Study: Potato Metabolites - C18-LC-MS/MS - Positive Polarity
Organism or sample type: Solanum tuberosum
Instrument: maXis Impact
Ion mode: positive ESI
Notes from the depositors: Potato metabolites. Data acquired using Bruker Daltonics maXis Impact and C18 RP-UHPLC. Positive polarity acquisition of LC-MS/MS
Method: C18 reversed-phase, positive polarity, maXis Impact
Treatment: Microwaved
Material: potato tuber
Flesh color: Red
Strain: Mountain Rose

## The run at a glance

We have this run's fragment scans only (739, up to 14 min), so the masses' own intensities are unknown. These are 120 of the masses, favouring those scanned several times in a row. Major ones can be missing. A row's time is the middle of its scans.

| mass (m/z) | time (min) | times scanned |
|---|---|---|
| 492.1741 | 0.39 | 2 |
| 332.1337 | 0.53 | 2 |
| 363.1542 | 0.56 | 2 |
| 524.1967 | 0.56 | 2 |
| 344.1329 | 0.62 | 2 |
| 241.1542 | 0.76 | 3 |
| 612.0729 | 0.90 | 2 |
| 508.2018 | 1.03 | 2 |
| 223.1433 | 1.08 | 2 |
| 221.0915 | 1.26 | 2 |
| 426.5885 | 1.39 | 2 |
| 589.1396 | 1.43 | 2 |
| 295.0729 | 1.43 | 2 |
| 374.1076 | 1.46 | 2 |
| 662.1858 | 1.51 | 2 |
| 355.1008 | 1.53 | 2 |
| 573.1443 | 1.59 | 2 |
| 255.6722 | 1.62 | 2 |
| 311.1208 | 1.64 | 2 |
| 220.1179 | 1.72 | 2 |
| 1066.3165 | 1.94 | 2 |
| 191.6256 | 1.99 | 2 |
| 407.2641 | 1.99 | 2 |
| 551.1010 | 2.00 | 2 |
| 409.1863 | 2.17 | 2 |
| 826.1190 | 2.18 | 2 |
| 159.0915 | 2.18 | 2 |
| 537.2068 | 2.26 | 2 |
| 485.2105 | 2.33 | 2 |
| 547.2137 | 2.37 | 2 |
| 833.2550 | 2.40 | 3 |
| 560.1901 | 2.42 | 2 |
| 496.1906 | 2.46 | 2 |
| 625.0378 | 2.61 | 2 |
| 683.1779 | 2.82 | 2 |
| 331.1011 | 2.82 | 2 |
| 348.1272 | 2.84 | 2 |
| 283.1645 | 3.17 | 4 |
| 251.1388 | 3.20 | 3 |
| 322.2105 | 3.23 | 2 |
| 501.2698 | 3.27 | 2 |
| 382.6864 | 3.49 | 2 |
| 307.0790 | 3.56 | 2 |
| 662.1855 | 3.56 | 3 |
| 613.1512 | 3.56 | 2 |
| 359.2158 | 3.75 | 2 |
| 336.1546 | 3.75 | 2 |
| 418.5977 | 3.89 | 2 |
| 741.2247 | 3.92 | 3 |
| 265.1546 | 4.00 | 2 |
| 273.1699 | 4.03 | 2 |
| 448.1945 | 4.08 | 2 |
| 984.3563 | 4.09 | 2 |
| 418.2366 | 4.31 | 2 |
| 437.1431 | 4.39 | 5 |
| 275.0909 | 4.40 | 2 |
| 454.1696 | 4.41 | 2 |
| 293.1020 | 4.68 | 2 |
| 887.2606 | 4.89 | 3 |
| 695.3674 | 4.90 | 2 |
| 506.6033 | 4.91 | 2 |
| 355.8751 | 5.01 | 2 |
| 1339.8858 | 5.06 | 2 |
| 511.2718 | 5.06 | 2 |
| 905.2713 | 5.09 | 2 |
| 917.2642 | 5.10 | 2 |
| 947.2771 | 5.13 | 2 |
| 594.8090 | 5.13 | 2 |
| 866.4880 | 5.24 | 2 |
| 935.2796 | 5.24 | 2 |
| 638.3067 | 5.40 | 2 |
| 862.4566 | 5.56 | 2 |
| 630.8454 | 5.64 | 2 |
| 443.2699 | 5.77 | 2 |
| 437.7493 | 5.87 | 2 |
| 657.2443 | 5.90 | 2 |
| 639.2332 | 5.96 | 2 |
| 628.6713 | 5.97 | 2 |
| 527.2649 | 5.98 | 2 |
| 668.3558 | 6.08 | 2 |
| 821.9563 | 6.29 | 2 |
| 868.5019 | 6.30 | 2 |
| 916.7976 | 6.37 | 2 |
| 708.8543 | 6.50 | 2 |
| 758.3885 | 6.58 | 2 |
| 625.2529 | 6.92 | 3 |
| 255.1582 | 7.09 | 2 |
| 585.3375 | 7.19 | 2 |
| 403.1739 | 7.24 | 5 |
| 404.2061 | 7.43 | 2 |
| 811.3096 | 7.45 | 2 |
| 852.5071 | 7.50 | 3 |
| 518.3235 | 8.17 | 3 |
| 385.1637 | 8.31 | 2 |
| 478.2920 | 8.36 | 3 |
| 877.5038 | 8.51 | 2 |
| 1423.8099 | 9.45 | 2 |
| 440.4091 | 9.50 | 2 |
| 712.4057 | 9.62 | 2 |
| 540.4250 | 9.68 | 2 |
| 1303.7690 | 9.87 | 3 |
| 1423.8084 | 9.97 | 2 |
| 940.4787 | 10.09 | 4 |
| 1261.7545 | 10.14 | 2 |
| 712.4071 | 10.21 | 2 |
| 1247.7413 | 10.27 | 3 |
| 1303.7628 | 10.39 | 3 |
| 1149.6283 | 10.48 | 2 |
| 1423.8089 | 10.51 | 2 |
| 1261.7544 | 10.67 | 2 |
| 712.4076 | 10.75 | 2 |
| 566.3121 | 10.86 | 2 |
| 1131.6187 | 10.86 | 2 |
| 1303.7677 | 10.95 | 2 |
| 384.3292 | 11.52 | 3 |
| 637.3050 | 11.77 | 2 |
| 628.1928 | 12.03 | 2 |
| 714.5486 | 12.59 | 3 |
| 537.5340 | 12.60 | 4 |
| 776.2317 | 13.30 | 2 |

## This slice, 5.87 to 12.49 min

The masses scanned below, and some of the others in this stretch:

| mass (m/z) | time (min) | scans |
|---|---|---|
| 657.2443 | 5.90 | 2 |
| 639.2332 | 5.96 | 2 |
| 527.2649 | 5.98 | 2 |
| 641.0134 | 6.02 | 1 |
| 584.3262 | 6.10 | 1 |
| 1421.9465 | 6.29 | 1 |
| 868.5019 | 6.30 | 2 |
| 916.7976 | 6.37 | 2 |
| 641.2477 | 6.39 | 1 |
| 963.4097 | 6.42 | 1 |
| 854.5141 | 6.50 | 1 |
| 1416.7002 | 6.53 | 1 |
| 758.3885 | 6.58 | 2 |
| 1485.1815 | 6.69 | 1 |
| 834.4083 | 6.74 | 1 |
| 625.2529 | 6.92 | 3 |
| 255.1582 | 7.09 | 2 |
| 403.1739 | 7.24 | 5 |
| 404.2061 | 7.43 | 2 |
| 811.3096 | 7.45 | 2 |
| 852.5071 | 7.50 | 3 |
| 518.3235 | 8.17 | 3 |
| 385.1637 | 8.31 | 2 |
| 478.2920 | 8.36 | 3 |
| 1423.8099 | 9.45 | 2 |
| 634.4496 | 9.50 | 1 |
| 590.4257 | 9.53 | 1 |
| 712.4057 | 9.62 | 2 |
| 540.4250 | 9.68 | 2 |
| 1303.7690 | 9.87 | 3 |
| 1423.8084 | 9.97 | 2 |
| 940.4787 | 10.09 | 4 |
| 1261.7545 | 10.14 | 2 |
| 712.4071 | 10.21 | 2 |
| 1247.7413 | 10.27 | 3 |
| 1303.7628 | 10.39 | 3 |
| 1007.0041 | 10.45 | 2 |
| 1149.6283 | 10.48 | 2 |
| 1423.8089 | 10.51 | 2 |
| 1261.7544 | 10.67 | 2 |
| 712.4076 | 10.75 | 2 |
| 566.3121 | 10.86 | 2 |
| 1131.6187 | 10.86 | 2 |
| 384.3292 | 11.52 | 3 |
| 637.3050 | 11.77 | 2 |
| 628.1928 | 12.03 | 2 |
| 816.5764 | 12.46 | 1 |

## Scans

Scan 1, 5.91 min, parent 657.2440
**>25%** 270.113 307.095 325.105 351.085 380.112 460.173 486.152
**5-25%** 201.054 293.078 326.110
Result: C36H37N2O10+; most likely C36H36N2O10 as [M+H]+. No structure assigned.
Peak assignments:
  m/z 201.054 C12H9O3+
  m/z 270.113 C16H16NO3+
  m/z 293.078 C13H13N2O6+
  m/z 307.095 C19H15O4+
  m/z 325.105 C19H17O5+
  m/z 351.085 C20H15O6+
  m/z 380.112 C21H18NO6+
  m/z 460.173 C27H26NO6+
  m/z 486.152 C28H24NO7+
Ranked candidates for C36H36N2O10 [M+H]+:
  COc1cc(C2Oc3c(OC)cc(C=CC(=O)NCC(O)c4ccc(O)cc4)cc3C2C(=O)NCC(O)c2ccc(O)cc2)ccc1O (in silico), p=20%
  not listed, p=80%

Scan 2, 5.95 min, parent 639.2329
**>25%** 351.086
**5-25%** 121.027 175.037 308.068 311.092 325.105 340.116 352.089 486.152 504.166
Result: C36H35N2O9+; most likely C36H34N2O9 as [M+H]+. No structure assigned.
Peak assignments:
  m/z 308.068 C18H12O5+•
  m/z 311.092 C18H15O5+
  m/z 325.105 C19H17O5+
  m/z 340.116 C19H18NO5+
  m/z 351.086 C20H15O6+
  m/z 486.152 C28H24NO7+
  m/z 504.166 C28H26NO8+
Ranked candidates:
  Tribulusamide B, COc1cc(C2Oc3c(OC)cc(C=CC(=O)NCCc4ccc(O)cc4)cc3C2C(=O)NCC(=O)c2ccc(O)cc2)ccc1O as [M+H]+, p=14%
  COc1cc(C=C(C(=O)NCC(O)c2ccc(O)cc2)c2cc(C=CC(=O)NCC(O)c3ccc(O)cc3)cc(OC)c2O)ccc1O as [M+H-H2O]+ (in silico), p=4%
  COc1cc(C=C(C(=O)NCCc2ccc(O)cc2)c2cc(C=CC(=O)NCC(=O)c3ccc(O)cc3)cc(OC)c2O)ccc1O as [M+H]+ (in silico), p=3%
  not listed, p=79%

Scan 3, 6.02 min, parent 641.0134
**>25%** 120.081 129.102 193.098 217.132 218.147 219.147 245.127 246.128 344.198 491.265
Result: Small ions: 120.081 C8H10N+. No confident formula. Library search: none.

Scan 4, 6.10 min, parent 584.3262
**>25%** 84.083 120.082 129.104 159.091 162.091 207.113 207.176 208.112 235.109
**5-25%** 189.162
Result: Small ions: 159.091 C10H11N2+. No confident formula. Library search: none.

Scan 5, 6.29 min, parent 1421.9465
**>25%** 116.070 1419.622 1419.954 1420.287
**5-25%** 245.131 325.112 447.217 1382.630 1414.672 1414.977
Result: Small ions: 116.070 C5H10NO2+. No confident formula. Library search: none.

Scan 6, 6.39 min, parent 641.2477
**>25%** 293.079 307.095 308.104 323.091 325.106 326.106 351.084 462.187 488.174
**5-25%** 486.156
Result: C36H37N2O9+; most likely C36H36N2O9 as [M+H]+. No structure assigned.
Peak assignments:
  m/z 307.095 C19H15O4+
  m/z 308.104 C19H16O4+•
  m/z 323.091 C19H15O5+
  m/z 325.106 C19H17O5+
  m/z 326.106 C21H14N2O2+•
  m/z 462.187 C34H24NO+
  m/z 486.156 C28H24NO7+
  m/z 488.174 C31H24N2O4+•
Ranked candidates for C36H36N2O9 [M+H]+:
  COc1cc(C2Oc3c(OC)cc(C=CC(=O)NCCc4ccc(O)cc4)cc3C2C(=O)NCC(O)c2ccc(O)cc2)ccc1O (in silico), p=15%
  not listed, p=85%

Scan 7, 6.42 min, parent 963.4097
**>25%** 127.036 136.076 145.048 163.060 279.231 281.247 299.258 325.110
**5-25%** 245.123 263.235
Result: No confident formula. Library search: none.

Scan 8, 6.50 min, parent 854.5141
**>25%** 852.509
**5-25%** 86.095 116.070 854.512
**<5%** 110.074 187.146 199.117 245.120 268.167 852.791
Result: Small ions: 116.070 C5H10NO2+, 86.095 C5H12N+. No confident formula. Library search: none.

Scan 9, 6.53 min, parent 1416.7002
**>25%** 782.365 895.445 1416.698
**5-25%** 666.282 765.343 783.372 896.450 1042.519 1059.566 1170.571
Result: No confident formula. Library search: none.

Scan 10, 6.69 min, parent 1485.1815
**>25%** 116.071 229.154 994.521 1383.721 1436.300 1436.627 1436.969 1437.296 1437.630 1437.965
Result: Small ions: 116.071 C5H10NO2+. No confident formula. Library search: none.

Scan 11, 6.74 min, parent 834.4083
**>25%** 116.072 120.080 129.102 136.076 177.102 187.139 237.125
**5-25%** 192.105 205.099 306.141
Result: Small ions: 120.080 C8H10N+, 116.072 C5H10NO2+. No confident formula. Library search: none.

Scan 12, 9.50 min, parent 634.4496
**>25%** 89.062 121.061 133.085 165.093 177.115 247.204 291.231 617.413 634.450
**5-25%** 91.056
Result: Ion formula C33H64NO10+; adduct and structure open.
Peak assignments:
  m/z 133.085 C6H13O3+
  m/z 177.115 C11H15NO+•
  m/z 247.204 C17H27O+
  m/z 291.231 C19H31O2+
  m/z 634.450 precursor

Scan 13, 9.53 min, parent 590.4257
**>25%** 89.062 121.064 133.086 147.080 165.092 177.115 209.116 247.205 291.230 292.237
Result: Ion formula C31H60NO9+; adduct and structure open.
Peak assignments:
  m/z 121.064 C8H9O+
  m/z 147.080 C10H11O+
  m/z 165.092 C10H13O2+
  m/z 209.116 C12H17O3+
  m/z 247.205 C17H27O+
  m/z 291.230 C19H31O2+

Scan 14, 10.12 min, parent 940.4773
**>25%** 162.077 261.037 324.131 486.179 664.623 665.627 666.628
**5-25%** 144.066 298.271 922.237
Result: Small ions: 144.066 C6H10NO3+. No confident formula. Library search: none.

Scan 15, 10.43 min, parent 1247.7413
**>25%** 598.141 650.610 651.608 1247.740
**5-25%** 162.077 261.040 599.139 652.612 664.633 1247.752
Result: No confident formula. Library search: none.

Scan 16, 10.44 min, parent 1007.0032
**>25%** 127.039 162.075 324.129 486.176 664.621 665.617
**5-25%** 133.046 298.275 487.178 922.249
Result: Small ions: 127.039 C6H7O3+. No confident formula. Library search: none.

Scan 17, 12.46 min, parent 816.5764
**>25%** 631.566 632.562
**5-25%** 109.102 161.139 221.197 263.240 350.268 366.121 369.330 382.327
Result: [M+H]+ of PS 38:2, C44H82NO10P (rule-based lipid annotation). Sum composition; the individual chains are not resolved.
Peak assignments:
  m/z 109.102 C8H13+
  m/z 350.268 C21H36NO3+
  m/z 366.121 C18H23O6P+•
  m/z 631.566 C41H75O4+
  m/z 632.562 C40H74NO4+

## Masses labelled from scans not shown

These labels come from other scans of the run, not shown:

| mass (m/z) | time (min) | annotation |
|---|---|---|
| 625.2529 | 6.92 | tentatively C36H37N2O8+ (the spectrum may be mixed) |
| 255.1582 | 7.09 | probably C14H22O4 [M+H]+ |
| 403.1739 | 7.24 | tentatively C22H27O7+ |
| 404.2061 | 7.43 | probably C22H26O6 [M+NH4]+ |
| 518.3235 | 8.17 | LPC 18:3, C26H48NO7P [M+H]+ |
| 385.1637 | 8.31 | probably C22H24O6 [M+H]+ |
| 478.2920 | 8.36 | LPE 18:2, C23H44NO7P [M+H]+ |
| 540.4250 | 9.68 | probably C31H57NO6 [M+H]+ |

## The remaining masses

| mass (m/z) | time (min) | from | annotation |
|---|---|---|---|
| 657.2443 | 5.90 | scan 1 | probably C36H36N2O10 [M+H]+ |
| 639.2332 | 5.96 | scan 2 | probably C36H34N2O9 [M+H]+ |
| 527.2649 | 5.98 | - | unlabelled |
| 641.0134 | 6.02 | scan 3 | unlabelled |
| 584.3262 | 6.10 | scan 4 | unlabelled |
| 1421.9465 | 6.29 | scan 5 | unlabelled |
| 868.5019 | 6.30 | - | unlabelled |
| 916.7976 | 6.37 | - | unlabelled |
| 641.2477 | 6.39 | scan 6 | probably C36H36N2O9 [M+H]+ |
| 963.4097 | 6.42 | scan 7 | unlabelled |
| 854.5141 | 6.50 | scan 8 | unlabelled |
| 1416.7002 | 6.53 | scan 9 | unlabelled |
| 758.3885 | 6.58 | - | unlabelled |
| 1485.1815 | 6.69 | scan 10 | unlabelled |
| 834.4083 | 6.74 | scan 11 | unlabelled |
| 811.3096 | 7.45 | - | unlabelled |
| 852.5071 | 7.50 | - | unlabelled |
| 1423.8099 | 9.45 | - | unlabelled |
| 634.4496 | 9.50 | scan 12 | C33H64NO10+ |
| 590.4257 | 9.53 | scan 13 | C31H60NO9+ |
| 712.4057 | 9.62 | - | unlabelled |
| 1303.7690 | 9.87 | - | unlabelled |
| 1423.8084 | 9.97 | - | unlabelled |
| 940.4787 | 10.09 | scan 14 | unlabelled |
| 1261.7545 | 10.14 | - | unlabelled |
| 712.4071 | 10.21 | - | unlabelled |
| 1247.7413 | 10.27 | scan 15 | unlabelled |
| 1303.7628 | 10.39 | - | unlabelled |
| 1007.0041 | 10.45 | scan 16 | unlabelled |
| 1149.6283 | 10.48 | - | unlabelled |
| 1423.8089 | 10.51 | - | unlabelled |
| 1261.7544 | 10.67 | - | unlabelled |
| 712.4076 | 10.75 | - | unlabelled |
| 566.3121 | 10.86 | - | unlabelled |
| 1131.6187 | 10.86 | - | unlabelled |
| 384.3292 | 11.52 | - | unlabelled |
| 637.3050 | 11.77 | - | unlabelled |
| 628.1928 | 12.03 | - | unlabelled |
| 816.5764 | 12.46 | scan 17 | PS 38:2, C44H82NO10P [M+H]+ |